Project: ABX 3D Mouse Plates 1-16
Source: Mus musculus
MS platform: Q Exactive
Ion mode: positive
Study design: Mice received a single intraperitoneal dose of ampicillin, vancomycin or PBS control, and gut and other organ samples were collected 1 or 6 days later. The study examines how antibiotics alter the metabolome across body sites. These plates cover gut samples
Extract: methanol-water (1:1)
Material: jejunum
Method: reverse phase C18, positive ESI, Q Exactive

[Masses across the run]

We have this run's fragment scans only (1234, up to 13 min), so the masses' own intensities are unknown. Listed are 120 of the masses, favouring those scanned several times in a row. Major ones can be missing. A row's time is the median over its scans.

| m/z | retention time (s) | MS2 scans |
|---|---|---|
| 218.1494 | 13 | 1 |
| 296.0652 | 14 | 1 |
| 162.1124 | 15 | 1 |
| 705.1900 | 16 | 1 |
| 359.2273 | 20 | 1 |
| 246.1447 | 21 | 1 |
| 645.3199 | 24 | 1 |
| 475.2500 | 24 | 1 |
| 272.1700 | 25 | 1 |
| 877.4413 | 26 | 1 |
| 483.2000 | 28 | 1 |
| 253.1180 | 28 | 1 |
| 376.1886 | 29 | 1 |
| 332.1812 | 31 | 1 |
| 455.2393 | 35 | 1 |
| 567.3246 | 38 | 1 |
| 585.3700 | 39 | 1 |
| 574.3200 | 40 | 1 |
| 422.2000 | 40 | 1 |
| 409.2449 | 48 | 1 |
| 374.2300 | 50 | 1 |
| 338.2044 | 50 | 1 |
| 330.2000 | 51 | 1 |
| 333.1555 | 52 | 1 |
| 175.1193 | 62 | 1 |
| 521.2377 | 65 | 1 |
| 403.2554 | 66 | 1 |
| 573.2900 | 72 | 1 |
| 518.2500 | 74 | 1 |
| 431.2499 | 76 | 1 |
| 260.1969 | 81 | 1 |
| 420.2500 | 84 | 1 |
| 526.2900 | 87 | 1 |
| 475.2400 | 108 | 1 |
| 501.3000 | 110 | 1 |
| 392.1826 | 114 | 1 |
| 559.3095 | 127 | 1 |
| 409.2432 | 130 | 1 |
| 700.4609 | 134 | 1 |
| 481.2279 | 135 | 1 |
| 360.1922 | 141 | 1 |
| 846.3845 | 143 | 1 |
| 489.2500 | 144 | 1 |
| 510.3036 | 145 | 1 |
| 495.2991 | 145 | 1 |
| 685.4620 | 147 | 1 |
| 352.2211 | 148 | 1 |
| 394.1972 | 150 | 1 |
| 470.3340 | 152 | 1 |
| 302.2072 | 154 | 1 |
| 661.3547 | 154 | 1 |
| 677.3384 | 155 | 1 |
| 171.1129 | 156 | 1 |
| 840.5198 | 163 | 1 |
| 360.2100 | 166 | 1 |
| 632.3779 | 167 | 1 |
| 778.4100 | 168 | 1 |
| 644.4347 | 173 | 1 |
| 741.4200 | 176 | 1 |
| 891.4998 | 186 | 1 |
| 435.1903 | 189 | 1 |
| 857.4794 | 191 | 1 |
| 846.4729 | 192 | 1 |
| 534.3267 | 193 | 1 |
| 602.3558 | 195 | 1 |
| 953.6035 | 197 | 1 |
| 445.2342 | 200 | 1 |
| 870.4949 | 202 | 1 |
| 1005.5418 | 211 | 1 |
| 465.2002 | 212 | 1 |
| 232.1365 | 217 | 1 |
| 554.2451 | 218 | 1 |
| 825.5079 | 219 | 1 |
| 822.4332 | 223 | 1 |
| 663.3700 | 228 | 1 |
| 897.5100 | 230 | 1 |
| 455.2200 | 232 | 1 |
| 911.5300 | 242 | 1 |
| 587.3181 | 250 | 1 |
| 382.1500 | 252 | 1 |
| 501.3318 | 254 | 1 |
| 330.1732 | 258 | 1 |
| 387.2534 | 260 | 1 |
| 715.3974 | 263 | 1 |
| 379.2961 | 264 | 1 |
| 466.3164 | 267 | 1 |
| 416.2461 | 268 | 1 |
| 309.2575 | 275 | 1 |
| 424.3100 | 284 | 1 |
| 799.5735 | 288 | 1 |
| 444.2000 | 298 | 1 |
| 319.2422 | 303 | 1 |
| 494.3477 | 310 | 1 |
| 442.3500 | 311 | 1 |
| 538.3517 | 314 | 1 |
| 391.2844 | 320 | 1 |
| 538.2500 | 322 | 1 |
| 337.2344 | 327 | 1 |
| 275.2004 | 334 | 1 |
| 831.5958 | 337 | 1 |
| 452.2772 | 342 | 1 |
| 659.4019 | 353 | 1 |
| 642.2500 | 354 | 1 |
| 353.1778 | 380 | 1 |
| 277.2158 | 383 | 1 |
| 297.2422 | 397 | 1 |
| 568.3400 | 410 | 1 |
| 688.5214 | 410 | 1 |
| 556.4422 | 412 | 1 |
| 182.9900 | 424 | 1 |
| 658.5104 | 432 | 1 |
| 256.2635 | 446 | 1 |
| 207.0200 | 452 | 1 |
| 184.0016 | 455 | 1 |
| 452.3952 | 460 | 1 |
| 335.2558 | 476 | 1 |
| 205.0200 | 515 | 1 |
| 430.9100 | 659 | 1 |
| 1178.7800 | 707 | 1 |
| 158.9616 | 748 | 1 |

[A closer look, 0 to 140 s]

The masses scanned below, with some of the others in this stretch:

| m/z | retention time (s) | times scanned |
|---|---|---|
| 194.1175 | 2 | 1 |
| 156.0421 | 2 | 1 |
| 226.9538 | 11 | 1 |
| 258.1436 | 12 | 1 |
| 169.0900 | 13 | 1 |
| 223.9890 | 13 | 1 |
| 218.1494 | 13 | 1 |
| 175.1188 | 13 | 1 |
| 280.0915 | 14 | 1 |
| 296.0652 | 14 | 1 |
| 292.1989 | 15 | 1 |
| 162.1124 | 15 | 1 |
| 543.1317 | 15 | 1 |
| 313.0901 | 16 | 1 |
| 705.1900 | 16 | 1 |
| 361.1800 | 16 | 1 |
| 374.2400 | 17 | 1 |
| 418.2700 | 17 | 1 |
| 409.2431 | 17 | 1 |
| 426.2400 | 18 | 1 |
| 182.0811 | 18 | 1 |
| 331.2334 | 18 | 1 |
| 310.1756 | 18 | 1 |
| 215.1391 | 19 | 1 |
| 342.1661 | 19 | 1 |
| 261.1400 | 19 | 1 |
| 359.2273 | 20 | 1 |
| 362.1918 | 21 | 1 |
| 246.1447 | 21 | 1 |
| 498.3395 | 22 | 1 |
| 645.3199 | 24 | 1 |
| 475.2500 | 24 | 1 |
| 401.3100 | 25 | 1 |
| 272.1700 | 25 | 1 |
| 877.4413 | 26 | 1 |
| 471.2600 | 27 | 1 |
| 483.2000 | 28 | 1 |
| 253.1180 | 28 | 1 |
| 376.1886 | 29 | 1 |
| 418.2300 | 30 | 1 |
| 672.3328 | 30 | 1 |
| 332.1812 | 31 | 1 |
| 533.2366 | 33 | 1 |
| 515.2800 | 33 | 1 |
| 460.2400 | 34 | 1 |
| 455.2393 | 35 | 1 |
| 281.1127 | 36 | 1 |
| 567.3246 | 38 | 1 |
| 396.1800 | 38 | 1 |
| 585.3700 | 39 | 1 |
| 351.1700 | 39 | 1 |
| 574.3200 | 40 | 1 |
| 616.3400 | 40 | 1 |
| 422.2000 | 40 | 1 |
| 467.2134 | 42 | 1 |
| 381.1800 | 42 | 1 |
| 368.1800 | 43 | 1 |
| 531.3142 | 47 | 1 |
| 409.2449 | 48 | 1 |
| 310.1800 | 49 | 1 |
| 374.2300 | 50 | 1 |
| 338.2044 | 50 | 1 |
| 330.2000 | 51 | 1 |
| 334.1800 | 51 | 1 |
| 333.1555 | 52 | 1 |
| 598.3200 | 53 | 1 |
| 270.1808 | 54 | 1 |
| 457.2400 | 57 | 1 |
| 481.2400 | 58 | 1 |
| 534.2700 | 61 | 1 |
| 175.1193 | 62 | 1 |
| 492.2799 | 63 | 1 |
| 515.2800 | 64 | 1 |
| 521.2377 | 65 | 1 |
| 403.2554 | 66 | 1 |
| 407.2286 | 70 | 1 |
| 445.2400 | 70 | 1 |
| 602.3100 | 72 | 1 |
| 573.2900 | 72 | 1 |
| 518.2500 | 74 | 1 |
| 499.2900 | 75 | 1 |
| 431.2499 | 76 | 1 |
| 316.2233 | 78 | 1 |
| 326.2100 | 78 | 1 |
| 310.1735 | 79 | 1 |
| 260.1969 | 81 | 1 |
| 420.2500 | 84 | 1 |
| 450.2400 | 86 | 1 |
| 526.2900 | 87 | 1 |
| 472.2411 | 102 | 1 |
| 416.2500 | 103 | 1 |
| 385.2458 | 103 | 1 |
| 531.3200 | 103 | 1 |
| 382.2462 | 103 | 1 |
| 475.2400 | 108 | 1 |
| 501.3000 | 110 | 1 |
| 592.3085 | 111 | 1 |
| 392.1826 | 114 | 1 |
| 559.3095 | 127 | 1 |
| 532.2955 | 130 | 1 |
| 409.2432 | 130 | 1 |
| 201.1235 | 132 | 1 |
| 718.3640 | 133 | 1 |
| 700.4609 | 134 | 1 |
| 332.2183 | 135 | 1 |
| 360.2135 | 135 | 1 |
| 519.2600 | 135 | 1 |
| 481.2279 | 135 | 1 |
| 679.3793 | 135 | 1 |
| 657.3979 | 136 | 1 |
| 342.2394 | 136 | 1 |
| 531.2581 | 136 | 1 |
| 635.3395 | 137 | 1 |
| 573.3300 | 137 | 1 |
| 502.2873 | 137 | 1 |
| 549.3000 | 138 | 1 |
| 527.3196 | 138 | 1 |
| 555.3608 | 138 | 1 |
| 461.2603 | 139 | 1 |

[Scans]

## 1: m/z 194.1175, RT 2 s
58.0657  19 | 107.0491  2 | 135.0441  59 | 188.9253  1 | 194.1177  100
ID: Tentatively (4-carboxyphenyl)methyl-trimethylazanium, C[N+](C)(C)Cc1ccc(C(=O)O)cc1 (C11H16NO2, [M]+).
Ranked candidates for C11H16NO2 [M]+:
- (4-carboxyphenyl)methyl-trimethylazanium, C[N+](C)(C)Cc1ccc(C(=O)O)cc1 58%
- (3-carboxyphenyl)methyl-trimethylazanium, C[N+](C)(C)Cc1cccc(C(=O)O)c1 6%
- not listed 36%
Fragment ions:
- 194.1177: precursor
- 135.0441: C8H7O2+ (C3H9N lost)
- 58.0657: C3H8N+

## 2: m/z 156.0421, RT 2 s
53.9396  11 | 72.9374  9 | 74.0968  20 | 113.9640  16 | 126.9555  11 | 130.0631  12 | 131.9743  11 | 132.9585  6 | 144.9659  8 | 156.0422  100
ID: Likely inorganic or metal-containing ion. A better scan would help confirm this.

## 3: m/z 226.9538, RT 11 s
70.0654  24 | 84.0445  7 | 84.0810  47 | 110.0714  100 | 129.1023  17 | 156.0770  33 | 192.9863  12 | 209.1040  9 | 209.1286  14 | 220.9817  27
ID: Likely salt cluster ion. A better scan would help confirm this.

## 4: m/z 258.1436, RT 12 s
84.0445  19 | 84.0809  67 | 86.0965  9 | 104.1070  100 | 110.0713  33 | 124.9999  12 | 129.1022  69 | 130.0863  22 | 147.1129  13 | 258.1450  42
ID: Best ion formula, uncertain: C11H20N3O4+.
Ranked candidates for C11H19N3O4 [M+H]+:
- PyroGlu-Lys, NCCCCC(NC(=O)C1CCC(=O)N1)C(=O)O 30%
- not listed 70%
Fragment ions:
- 258.1450: precursor
- 147.1129: C6H15N2O2+
- 130.0863: C6H12NO2+
- 110.0713: C5H8N3+
- 104.1070: C5H14NO+
- 86.0965: C5H12N+
- 84.0809: C5H10N+
- 84.0445: C4H6NO+

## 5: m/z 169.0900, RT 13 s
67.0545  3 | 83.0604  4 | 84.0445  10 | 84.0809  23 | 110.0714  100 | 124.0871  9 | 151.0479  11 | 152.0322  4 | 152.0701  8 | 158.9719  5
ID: Unknown.

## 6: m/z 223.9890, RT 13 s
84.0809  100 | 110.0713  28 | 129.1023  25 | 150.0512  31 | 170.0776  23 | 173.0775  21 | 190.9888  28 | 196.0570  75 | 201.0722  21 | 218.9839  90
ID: Unknown.

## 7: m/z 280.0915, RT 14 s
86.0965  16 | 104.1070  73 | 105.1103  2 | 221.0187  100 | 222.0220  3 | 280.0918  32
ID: C8H20NO6P, seen as [M+Na]+; assigned to Glycero-3-phosphocholine, C[N+](C)(C)CCOP(=O)([O-])OCC(O)CO. Class: Glycerophospholipids.
Ranked candidates for C8H20NO6P [M+Na]+:
- Glycero-3-phosphocholine, C[N+](C)(C)CCOP(=O)([O-])OCC(O)CO 98%
- not listed 2%
Fragment ions:
- 280.0918: precursor
- 221.0187: C5H11NaO6P+ (C3H9N lost)
- 104.1070: C5H14NO+ choline
- 86.0965: C5H12N+

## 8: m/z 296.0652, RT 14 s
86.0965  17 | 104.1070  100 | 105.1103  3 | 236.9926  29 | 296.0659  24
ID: Appears at about the same time as scan 7, and the two masses fit one molecule, C8H20NO6P, as [M+Na]+ there and [M+K]+ here. [M+K]+ of C8H20NO6P, probably Glycero-3-phosphocholine, C[N+](C)(C)CCOP(=O)([O-])OCC(O)CO. Class: Glycerophospholipids.
Ranked candidates for C8H20NO6P [M+K]+:
- Glycero-3-phosphocholine, C[N+](C)(C)CCOP(=O)([O-])OCC(O)CO 87%
- not listed 13%
Fragment ions:
- 296.0659: precursor
- 236.9926: C5H11KO6P+ (C3H9N lost)
- 104.1070: C5H14NO+ choline
- 86.0965: C5H12N+

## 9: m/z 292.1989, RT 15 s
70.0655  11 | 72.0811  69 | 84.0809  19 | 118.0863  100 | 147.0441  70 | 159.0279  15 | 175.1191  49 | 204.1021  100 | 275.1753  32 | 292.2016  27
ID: By mass alone: 118.0863 C5H12NO2+, 84.0809 C5H10N+, 72.0811 C4H10N+, 70.0655 C4H8N+.

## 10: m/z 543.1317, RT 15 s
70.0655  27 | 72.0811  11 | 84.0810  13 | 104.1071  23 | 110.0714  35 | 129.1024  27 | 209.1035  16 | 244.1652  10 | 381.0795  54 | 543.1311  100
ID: Precursor loses C6H10O5 to 381.0795. By mass alone: 110.0714 C5H8N3+, 104.1071 C5H14NO+, 84.0810 C5H10N+, 72.0811 C4H10N+, 70.0655 C4H8N+. Candidate ion formulas, none certain: C17H28N4O14P+, score 0.09.

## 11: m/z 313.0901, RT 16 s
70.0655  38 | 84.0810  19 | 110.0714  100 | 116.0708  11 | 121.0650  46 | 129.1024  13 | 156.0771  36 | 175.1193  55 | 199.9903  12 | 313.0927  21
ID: By mass alone: 156.0771 C6H10N3O2+, 121.0650 C8H9O+, 116.0708 C5H10NO2+, 110.0714 C5H8N3+, 84.0810 C5H10N+, 70.0655 C4H8N+.

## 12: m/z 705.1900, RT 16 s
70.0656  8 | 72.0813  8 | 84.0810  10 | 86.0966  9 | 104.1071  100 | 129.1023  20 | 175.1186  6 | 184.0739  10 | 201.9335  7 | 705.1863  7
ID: By mass alone: 104.1071 C5H14NO+, 86.0966 C5H12N+, 84.0810 C5H10N+, 72.0813 C4H10N+, 70.0656 C4H8N+.

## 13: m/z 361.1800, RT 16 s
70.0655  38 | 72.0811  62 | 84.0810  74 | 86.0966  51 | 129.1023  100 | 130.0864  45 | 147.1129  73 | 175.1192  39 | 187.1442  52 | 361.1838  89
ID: By mass alone: 147.1129 C6H15N2O2+, 130.0864 C6H12NO2+, 86.0966 C5H12N+, 84.0810 C5H10N+, 72.0811 C4H10N+, 70.0655 C4H8N+.

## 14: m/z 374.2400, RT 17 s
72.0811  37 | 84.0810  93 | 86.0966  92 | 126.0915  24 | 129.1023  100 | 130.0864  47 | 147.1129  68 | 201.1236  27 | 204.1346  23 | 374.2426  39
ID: Tentatively asparagylleucyllysine, CC(C)CC(NC(=O)C(N)CC(N)=O)C(=O)NC(CCCCN)C(=O)O or a related isomer (C16H31N5O5, [M+H]+). Class: Polypeptides.
Ranked candidates for C16H31N5O5 [M+H]+:
- asparagylleucyllysine, CC(C)CC(NC(=O)C(N)CC(N)=O)C(=O)NC(CCCCN)C(=O)O 21%
- asparagylisoleucyllysine, CCC(C)C(NC(=O)C(N)CC(N)=O)C(=O)NC(CCCCN)C(=O)O 7%
- not listed 72%
Fragment ions:
- 374.2426: precursor
- 204.1346: C8H18N3O3+
- 201.1236: C9H17N2O3+
- 147.1129: C6H15N2O2+
- 130.0864: C6H12NO2+
- 126.0915: C7H12NO+
- 86.0966: C5H12N+
- 84.0810: C5H10N+
- 72.0811: C4H10N+

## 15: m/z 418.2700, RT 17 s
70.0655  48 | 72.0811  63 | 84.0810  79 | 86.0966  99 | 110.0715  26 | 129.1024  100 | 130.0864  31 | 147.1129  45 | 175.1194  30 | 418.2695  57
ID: Candidate ion formulas, none certain: C23H36N3O4+, score 0.59. If right, neutral C23H35N3O4, [M+H]+. Assuming C23H36N3O4+: assigned ions: 147.1129 C6H15N2O2+, 130.0864 C6H12NO2+, 110.0715 C5H8N3+, 86.0966 C5H12N+, 84.0810 C5H10N+, 72.0811 C4H10N+, 70.0655 C4H8N+.

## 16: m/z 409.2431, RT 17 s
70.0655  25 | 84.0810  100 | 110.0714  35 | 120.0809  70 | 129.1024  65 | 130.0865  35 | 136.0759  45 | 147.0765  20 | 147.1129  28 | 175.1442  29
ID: By mass alone: 147.1129 C6H15N2O2+, 147.0765 C5H11N2O3+, 136.0759 C8H10NO+, 130.0865 C6H12NO2+, 120.0809 C8H10N+, 110.0714 C5H8N3+, 84.0810 C5H10N+, 70.0655 C4H8N+.

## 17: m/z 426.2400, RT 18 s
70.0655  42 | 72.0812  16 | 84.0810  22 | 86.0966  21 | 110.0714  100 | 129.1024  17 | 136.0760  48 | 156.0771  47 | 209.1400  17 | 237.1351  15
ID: Best ion formula, uncertain: C24H32N3O4+. The call may need more than this one scan.
Ranked candidates for C24H31N3O4 [M+H]+:
- Phe-Leu-Phe, CC(C)CC(NC(=O)C(N)Cc1ccccc1)C(=O)NC(Cc1ccccc1)C(=O)O 13%
- Leu-Phe-Phe, CC(C)CC(N)C(=O)NC(Cc1ccccc1)C(=O)NC(Cc1ccccc1)C(=O)O 7%
- not listed 80%
Fragment ions:
- 237.1351: C13H19NO3+•
- 156.0771: C6H10N3O2+
- 136.0760: C8H10NO+
- 110.0714: C5H8N3+
- 86.0966: C5H12N+
- 84.0810: C5H10N+
- 72.0812: C4H10N+
- 70.0655: C4H8N+

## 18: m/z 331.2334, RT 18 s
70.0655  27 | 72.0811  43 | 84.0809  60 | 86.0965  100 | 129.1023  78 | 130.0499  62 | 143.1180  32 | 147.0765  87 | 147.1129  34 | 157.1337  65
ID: Tentatively alanylisoleucyllysine, CCC(C)C(NC(=O)C(C)N)C(=O)NC(CCCCN)C(=O)O or a related isomer (C15H30N4O4, [M+H]+). Class: Polypeptides.
Ranked candidates for C15H30N4O4 [M+H]+:
- alanylisoleucyllysine, CCC(C)C(NC(=O)C(C)N)C(=O)NC(CCCCN)C(=O)O 8%
- alanylleucyllysine, CC(C)CC(NC(=O)C(C)N)C(=O)NC(CCCCN)C(=O)O 6%
- not listed 86%
Fragment ions:
- 157.1337: C8H17N2O+
- 147.1129: C6H15N2O2+
- 147.0765: C5H11N2O3+
- 143.1180: C7H15N2O+
- 130.0499: C5H8NO3+
- 86.0965: C5H12N+
- 84.0809: C5H10N+
- 72.0811: C4H10N+
- 70.0655: C4H8N+

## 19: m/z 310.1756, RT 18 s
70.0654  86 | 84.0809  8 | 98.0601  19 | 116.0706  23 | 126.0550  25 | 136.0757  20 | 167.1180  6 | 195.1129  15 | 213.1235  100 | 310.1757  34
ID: Likely Pro-Pro-Pro, O=C(O)C1CCCN1C(=O)C1CCCN1C(=O)C1CCCN1 or a close isomer (C15H23N3O4, [M+H]+). Class: Polypeptides.
Fragment ions:
- 310.1757: precursor
- 213.1235: C10H17N2O3+ (C5H7NO lost)
- 195.1129: C10H15N2O2+
- 167.1180: C9H15N2O+
- 136.0757: C8H10NO+
- 126.0550: C6H8NO2+
- 116.0706: C5H10NO2+
- 98.0601: C5H8NO+
- 84.0809: C5H10N+
- 70.0654: C4H8N+

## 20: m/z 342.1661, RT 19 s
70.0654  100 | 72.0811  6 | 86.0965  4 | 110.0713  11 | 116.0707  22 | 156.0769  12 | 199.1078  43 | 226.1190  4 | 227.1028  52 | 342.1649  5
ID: Likely Pro-Glu-Pro, O=C(O)CCC(NC(=O)C1CCCN1)C(=O)N1CCCC1C(=O)O or a close isomer (C15H23N3O6, [M+H]+). Class: Polypeptides.
Fragment ions:
- 342.1649: precursor
- 227.1028: C10H15N2O4+
- 226.1190: C10H16N3O3+
- 199.1078: C9H15N2O3+
- 156.0769: C6H10N3O2+
- 116.0707: C5H10NO2+
- 110.0713: C5H8N3+
- 72.0811: C4H10N+
- 70.0654: C4H8N+

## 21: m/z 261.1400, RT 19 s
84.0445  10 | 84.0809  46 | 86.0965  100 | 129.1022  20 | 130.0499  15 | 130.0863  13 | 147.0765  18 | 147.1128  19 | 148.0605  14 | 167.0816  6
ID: By mass alone: 86.0965 C5H12N+, 84.0809 C5H10N+, 84.0445 C4H6NO+.

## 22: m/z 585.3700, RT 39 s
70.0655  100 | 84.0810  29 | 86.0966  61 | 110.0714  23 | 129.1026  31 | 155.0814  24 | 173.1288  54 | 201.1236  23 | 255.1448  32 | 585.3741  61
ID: Ion C26H49N8O7+, likely [M+H]+ of C26H48N8O7; structure open.
Fragment ions:
- 585.3741: precursor
- 201.1236: C9H17N2O3+
- 173.1288: C8H17N2O2+
- 155.0814: C7H11N2O2+
- 110.0714: C5H8N3+
- 86.0966: C5H12N+
- 84.0810: C5H10N+
- 70.0655: C4H8N+

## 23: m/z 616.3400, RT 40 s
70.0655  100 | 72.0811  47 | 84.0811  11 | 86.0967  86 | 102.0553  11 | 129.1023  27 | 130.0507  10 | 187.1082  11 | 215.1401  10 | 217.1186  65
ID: By mass alone: 130.0507 C5H8NO3+, 102.0553 C4H8NO2+, 86.0967 C5H12N+, 84.0811 C5H10N+, 72.0811 C4H10N+, 70.0655 C4H8N+.

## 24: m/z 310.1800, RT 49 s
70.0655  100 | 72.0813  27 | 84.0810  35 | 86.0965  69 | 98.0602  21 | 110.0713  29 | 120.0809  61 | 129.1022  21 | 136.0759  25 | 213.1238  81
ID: Best ion formula, uncertain: C20H24NO2+. The call may need more than this one scan.
Fragment ions:
- 136.0759: C8H10NO+
- 120.0809: C8H10N+
- 98.0602: C5H8NO+
- 86.0965: C5H12N+
- 84.0810: C5H10N+
- 72.0813: C4H10N+
- 70.0655: C4H8N+

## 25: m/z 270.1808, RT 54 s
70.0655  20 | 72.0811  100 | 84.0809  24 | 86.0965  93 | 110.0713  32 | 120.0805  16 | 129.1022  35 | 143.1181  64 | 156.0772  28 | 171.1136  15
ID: Ion formula C13H24N3O3+; adduct and structure open. Another ion of the same compound would help confirm this.
Fragment ions:
- 171.1136: C8H15N2O2+ (C5H9NO lost)
- 156.0772: C6H10N3O2+
- 143.1181: C7H15N2O+
- 120.0805: C8H10N+
- 110.0713: C5H8N3+
- 86.0965: C5H12N+
- 84.0809: C5H10N+
- 72.0811: C4H10N+
- 70.0655: C4H8N+

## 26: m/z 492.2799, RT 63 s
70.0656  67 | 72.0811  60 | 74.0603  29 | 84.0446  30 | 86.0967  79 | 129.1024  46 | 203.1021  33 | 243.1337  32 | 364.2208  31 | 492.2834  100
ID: By mass alone: 86.0967 C5H12N+, 84.0446 C4H6NO+, 74.0603 C3H8NO+, 72.0811 C4H10N+, 70.0656 C4H8N+.

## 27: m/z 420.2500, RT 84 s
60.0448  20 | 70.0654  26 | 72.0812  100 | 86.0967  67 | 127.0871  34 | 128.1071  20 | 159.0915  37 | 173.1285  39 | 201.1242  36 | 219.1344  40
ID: By mass alone: 159.0915 C10H11N2+, 128.1071 C7H14NO+, 127.0871 C6H11N2O+, 86.0967 C5H12N+, 72.0812 C4H10N+, 70.0654 C4H8N+, 60.0448 C2H6NO+. Candidate ion formulas, none certain: C22H34N3O5+, score 0.14.

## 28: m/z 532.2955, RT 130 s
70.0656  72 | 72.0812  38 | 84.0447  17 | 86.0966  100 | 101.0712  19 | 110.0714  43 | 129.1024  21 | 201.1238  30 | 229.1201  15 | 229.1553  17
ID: Ion formula C23H42N5O9+; adduct and structure open.
Fragment ions:
- 229.1553: C11H21N2O3+
- 229.1201: C13H15N3O+•
- 201.1238: C9H17N2O3+
- 110.0714: C5H8N3+
- 101.0712: C4H9N2O+
- 86.0966: C5H12N+
- 84.0447: C4H6NO+
- 72.0812: C4H10N+
- 70.0656: C4H8N+

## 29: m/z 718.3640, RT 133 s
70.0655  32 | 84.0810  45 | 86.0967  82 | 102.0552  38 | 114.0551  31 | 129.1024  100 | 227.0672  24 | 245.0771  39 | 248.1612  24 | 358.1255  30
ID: Best ion formula, uncertain: C30H52N7O13+.
Ranked candidates for C30H51N7O13 [M+H]+:
- CCC(C)C(NC(=O)C(CC(=O)O)NC(=O)C(CCC(=O)O)NC(=O)C(C)NC(C)=O)C(=O)NC(CCCCN)C(=O)NC(C(=O)O)C(C)O (in silico) 11%
- not listed 89%
Fragment ions:
- 245.0771: C9H13N2O6+
- 114.0551: C5H8NO2+
- 102.0552: C4H8NO2+
- 86.0967: C5H12N+
- 84.0810: C5H10N+
- 70.0655: C4H8N+

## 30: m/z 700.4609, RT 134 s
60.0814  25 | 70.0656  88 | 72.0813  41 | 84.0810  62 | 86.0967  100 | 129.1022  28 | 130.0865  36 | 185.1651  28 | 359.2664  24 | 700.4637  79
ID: By mass alone: 130.0865 C6H12NO2+, 86.0967 C5H12N+, 84.0810 C5H10N+, 72.0813 C4H10N+, 70.0656 C4H8N+, 60.0814 C3H10N+.

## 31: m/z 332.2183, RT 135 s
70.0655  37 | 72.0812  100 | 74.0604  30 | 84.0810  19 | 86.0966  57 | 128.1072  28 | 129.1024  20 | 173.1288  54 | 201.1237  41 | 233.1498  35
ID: Ion C15H30N3O5+, likely [M+H]+ of C15H29N3O5; structure open.
Ranked candidates for C15H29N3O5 [M+H]+:
- Leu-Thr-Val, CC(C)CC(N)C(=O)NC(C(=O)NC(C(=O)O)C(C)C)C(C)O 7%
- Val-Thr-Leu, CC(C)CC(NC(=O)C(NC(=O)C(N)C(C)C)C(C)O)C(=O)O 7%
- not listed 86%
Fragment ions:
- 233.1498: C10H21N2O4+ (C5H9NO lost)
- 201.1237: C9H17N2O3+
- 173.1288: C8H17N2O2+
- 128.1072: C7H14NO+
- 86.0966: C5H12N+
- 84.0810: C5H10N+
- 74.0604: C3H8NO+
- 72.0812: C4H10N+
- 70.0655: C4H8N+

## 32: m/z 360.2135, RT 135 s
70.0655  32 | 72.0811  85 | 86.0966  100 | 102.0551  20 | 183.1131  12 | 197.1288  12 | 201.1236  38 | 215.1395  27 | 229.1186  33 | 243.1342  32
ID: Ion C16H30N3O6+, likely [M+H]+ of C16H29N3O6; structure open.
Ranked candidates for C16H29N3O6 [M+H]+:
- Val-Glu-Ile, CCC(C)C(NC(=O)C(CCC(=O)O)NC(=O)C(N)C(C)C)C(=O)O 7%
- Glu-Val-Ile, CCC(C)C(NC(=O)C(NC(=O)C(N)CCC(=O)O)C(C)C)C(=O)O 3%
- not listed 90%
Fragment ions:
- 243.1342: C11H19N2O4+
- 229.1186: C10H17N2O4+
- 215.1395: C10H19N2O3+
- 201.1236: C9H17N2O3+
- 197.1288: C10H17N2O2+
- 183.1131: C9H15N2O2+
- 102.0551: C4H8NO2+
- 86.0966: C5H12N+
- 72.0811: C4H10N+
- 70.0655: C4H8N+

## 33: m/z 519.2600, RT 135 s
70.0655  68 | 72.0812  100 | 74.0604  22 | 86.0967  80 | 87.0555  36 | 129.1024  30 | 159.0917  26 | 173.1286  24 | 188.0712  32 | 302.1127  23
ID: Best ion formula, uncertain: C21H39N6O7S+. Another ion of the same compound would help confirm this.
Fragment ions:
- 302.1127: C7H20N5O6S+
- 188.0712: C11H10NO2+
- 173.1286: C8H17N2O2+
- 159.0917: C10H11N2+
- 87.0555: C3H7N2O+
- 86.0967: C5H12N+
- 74.0604: C3H8NO+
- 72.0812: C4H10N+
- 70.0655: C4H8N+

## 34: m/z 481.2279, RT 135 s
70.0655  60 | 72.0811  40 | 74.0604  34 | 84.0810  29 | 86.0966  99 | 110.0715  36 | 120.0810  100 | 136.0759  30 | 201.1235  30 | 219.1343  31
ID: Ion C22H33N4O8+, likely [M+H]+ of C22H32N4O8; structure open. Class: Polypeptides. A better scan would help confirm this.
Ranked candidates for C22H32N4O8 [M+H]+:
- CC(C)CC(NC(=O)C(N)CC(=O)O)C(=O)NC(Cc1ccc(O)cc1)C(=O)NC(C)C(=O)O (in silico) 7%
- CCC(C)C(NC(=O)C(N)CC(=O)O)C(=O)NC(Cc1ccc(O)cc1)C(=O)NC(C)C(=O)O (in silico) 3%
- not listed 90%
Fragment ions:
- 219.1343: C9H19N2O4+
- 201.1235: C9H17N2O3+
- 136.0759: C8H10NO+
- 120.0810: C8H10N+
- 110.0715: C5H8N3+
- 86.0966: C5H12N+
- 84.0810: C5H10N+
- 74.0604: C3H8NO+
- 72.0811: C4H10N+
- 70.0655: C4H8N+

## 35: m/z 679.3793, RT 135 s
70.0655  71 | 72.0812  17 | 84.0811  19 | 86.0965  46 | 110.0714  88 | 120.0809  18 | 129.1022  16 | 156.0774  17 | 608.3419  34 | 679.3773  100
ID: By mass alone: 120.0809 C8H10N+, 110.0714 C5H8N3+, 86.0965 C5H12N+, 84.0811 C5H10N+, 72.0812 C4H10N+, 70.0655 C4H8N+.

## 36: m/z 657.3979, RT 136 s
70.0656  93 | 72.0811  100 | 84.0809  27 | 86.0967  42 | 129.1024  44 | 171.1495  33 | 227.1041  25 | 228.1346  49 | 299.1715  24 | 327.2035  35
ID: By mass alone: 171.1495 C9H19N2O+, 86.0967 C5H12N+, 84.0809 C5H10N+, 72.0811 C4H10N+, 70.0656 C4H8N+.

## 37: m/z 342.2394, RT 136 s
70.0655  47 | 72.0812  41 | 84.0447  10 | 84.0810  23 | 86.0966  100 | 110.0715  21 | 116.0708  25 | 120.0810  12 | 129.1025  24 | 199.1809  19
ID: Tentatively Leu-Ile-Pro, CCC(C)C(NC(=O)C(N)CC(C)C)C(=O)N1CCCC1C(=O)O or a related isomer (C17H31N3O4, [M+H]+).
Fragment ions:
- 199.1809: C11H23N2O+
- 120.0810: C8H10N+
- 116.0708: C5H10NO2+
- 110.0715: C5H8N3+
- 86.0966: C5H12N+
- 84.0810: C5H10N+
- 84.0447: C4H6NO+
- 72.0812: C4H10N+
- 70.0655: C4H8N+

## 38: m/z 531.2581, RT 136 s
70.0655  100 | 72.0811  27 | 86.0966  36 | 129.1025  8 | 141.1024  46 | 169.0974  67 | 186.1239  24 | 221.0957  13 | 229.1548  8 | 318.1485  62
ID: Best ion formula, uncertain: C22H39N6O7S+.
Ranked candidates for C22H38N6O7S [M+H]+:
- CSCCC(NC(=O)C(C)NC(=O)C1CCCN1C(=O)C(NC(=O)C(N)CC(N)=O)C(C)C)C(=O)O (in silico) 17%
- not listed 83%
Fragment ions:
- 229.1548: C11H21N2O3+
- 186.1239: C8H16N3O2+
- 169.0974: C8H13N2O2+
- 141.1024: C7H13N2O+
- 86.0966: C5H12N+
- 72.0811: C4H10N+
- 70.0655: C4H8N+

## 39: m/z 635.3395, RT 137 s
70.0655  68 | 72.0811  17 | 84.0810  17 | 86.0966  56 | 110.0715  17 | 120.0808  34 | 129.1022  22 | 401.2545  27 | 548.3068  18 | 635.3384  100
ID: Ion C28H48N6NaO9+, likely [M+Na]+ of C28H48N6O9; structure open. Class: Polypeptides. Another ion of the same compound would help confirm this.
Fragment ions:
- 635.3384: precursor
- 120.0808: C8H10N+
- 110.0715: C5H8N3+
- 86.0966: C5H12N+
- 84.0810: C5H10N+
- 72.0811: C4H10N+
- 70.0655: C4H8N+

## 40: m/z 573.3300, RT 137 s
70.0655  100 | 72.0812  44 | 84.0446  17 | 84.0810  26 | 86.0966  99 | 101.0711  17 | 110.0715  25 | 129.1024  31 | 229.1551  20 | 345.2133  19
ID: By mass alone: 110.0715 C5H8N3+, 101.0711 C4H9N2O+, 86.0966 C5H12N+, 84.0810 C5H10N+, 84.0446 C4H6NO+, 72.0812 C4H10N+, 70.0655 C4H8N+.

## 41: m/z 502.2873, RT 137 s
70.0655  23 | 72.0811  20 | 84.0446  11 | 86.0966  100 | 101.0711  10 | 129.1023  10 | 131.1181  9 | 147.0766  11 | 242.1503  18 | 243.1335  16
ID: Best ion formula, uncertain: C22H40N5O8+.
Fragment ions:
- 243.1335: C11H19N2O4+
- 242.1503: C11H20N3O3+
- 147.0766: C5H11N2O3+
- 131.1181: C6H15N2O+
- 101.0711: C4H9N2O+
- 86.0966: C5H12N+
- 84.0446: C4H6NO+
- 72.0811: C4H10N+
- 70.0655: C4H8N+

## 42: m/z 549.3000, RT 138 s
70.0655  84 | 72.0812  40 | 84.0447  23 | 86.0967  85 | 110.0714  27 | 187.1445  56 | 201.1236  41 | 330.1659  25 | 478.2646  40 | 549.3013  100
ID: By mass alone: 110.0714 C5H8N3+, 86.0967 C5H12N+, 84.0447 C4H6NO+, 72.0812 C4H10N+, 70.0655 C4H8N+.

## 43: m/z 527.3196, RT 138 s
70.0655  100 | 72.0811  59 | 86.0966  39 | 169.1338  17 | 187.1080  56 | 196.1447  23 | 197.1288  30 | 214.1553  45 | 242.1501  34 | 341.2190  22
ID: Ion C24H43N6O7+, likely [M+H]+ of C24H42N6O7; structure open.
Fragment ions:
- 341.2190: C16H29N4O4+
- 242.1501: C11H20N3O3+
- 214.1553: C10H20N3O2+
- 197.1288: C10H17N2O2+
- 196.1447: C10H18N3O+
- 187.1080: C8H15N2O3+
- 169.1338: C9H17N2O+
- 86.0966: C5H12N+
- 72.0811: C4H10N+
- 70.0655: C4H8N+

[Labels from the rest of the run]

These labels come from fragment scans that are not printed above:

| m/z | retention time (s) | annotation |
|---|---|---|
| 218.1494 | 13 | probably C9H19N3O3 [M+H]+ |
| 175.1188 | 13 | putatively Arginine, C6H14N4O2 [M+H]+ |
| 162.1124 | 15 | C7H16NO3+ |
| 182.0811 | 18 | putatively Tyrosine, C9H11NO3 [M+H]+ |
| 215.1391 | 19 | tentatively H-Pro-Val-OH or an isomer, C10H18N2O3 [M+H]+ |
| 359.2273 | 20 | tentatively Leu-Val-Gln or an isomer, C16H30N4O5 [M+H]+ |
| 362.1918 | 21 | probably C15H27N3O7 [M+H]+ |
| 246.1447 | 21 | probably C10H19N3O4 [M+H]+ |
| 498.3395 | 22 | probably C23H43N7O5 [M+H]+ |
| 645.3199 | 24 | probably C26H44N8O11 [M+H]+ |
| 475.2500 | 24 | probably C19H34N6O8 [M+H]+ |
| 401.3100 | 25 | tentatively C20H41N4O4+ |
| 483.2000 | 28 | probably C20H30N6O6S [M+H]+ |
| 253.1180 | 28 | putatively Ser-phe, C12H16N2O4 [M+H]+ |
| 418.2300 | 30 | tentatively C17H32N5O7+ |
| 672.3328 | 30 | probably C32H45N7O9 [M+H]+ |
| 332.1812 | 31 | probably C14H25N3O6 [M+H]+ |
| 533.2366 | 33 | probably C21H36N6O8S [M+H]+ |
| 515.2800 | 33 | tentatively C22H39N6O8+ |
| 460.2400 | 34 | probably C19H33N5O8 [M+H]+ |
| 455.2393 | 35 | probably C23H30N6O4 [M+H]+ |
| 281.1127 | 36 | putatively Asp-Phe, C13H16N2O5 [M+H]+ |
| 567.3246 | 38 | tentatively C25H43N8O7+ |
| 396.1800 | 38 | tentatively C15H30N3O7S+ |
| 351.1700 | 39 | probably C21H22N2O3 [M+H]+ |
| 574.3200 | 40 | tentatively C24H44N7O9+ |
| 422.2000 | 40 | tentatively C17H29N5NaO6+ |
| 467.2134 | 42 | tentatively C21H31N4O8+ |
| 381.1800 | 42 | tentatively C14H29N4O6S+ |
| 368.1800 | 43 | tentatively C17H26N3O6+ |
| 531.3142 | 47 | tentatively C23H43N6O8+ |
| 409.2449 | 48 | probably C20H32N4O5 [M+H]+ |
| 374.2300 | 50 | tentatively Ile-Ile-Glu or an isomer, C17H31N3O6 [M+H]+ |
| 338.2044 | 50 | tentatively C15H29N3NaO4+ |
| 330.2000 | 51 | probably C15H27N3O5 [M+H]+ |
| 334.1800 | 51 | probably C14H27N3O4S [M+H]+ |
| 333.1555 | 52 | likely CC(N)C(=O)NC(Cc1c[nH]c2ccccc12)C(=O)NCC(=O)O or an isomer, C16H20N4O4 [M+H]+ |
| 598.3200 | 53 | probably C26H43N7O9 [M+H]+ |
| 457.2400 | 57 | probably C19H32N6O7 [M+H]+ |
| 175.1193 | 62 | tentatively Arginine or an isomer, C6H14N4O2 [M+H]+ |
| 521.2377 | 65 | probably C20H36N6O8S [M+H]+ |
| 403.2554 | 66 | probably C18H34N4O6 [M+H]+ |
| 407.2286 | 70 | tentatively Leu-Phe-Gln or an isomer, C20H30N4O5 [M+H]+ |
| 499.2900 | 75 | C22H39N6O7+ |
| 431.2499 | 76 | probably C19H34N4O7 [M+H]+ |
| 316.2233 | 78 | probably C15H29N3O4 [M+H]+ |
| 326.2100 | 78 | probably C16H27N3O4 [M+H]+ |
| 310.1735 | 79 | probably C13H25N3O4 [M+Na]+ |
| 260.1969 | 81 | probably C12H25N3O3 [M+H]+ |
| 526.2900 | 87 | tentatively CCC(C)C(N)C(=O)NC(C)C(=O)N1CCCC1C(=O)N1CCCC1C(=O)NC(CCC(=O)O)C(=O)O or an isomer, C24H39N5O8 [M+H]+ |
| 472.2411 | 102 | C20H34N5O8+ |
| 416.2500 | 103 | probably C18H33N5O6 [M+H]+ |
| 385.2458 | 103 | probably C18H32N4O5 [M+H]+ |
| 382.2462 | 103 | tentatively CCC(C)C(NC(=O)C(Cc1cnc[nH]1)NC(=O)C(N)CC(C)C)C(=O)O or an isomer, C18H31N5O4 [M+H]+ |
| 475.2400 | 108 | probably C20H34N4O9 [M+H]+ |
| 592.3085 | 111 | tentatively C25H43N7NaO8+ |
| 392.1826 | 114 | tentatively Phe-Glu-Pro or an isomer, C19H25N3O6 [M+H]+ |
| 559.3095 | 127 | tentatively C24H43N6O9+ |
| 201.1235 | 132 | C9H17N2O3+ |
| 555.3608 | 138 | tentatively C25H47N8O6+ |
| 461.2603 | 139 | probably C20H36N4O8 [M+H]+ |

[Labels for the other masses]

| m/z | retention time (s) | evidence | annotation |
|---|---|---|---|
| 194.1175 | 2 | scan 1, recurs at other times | tentatively (4-carboxyphenyl)methyl-trimethylazanium, C11H16NO2 [M]+, usually a lab contaminant (perhaps background, or a peak's tail) |
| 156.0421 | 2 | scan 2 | probably an inorganic or metal-containing ion |
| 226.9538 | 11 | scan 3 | probably a salt cluster ion |
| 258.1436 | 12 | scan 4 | tentatively C11H20N3O4+ |
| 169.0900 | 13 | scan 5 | unlabelled |
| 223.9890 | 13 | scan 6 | unlabelled |
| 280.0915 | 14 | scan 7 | Glycero-3-phosphocholine, C8H20NO6P [M+Na]+ |
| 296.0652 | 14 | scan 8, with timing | probably [M+K]+ of the molecule that gives 280.0915 (Glycero-3-phosphocholine) |
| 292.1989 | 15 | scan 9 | unlabelled |
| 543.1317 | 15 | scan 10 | unlabelled |
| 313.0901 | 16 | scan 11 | unlabelled |
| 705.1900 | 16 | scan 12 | unlabelled |
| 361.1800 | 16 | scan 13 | unlabelled |
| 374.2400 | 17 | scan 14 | tentatively asparagylleucyllysine or an isomer, C16H31N5O5 [M+H]+ |
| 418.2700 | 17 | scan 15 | unlabelled |
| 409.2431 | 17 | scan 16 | unlabelled |
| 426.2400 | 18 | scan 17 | tentatively C24H32N3O4+ |
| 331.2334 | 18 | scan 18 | tentatively alanylisoleucyllysine or an isomer, C15H30N4O4 [M+H]+ |
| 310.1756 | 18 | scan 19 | likely Pro-Pro-Pro or an isomer, C15H23N3O4 [M+H]+ |
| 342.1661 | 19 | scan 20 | likely Pro-Glu-Pro or an isomer, C15H23N3O6 [M+H]+ |
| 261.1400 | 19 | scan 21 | unlabelled |
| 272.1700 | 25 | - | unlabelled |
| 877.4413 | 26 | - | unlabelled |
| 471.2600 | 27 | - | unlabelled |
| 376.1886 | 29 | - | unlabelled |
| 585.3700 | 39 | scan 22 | probably C26H48N8O7 [M+H]+ |
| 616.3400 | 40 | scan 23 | unlabelled |
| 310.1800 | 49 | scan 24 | tentatively C20H24NO2+ |
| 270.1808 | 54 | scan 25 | probably C13H24N3O3+ |
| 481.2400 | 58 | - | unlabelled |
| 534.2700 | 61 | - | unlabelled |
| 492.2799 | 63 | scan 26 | unlabelled |
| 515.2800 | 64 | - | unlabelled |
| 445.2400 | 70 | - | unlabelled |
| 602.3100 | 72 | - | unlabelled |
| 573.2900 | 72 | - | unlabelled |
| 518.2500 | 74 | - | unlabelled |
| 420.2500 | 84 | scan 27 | unlabelled |
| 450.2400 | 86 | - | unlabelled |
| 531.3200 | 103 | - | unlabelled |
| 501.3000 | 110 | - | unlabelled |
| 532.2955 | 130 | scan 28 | C23H42N5O9+ |
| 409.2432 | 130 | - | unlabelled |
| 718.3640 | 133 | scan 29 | tentatively C30H52N7O13+ |
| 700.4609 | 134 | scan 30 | unlabelled |
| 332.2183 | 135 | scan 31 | probably C15H29N3O5 [M+H]+ |
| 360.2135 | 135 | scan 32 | probably C16H29N3O6 [M+H]+ |
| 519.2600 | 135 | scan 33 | tentatively C21H39N6O7S+ |
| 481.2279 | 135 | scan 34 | probably C22H32N4O8 [M+H]+ |
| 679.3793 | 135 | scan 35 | unlabelled |
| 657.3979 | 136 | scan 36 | unlabelled |
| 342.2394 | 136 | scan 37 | tentatively Leu-Ile-Pro or an isomer, C17H31N3O4 [M+H]+ |
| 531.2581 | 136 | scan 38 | tentatively C22H39N6O7S+ |
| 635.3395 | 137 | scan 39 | probably C28H48N6O9 [M+Na]+ |
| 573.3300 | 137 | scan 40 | unlabelled |
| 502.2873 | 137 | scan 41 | tentatively C22H40N5O8+ |
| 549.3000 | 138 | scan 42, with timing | probably [M+Na]+ of the molecule that gives 527.3196 (C24H42N6O7) |
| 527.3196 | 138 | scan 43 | probably C24H42N6O7 [M+H]+ |

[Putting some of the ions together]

- At 14 s, 2 masses probably come from one molecule, Glycero-3-phosphocholine (C8H20NO6P): 280.0915 [M+Na]+ and 296.0652 [M+K]+.
- At 138 s, 2 masses probably come from one molecule, C24H42N6O7: 527.3196 [M+H]+ and 549.3000 [M+Na]+.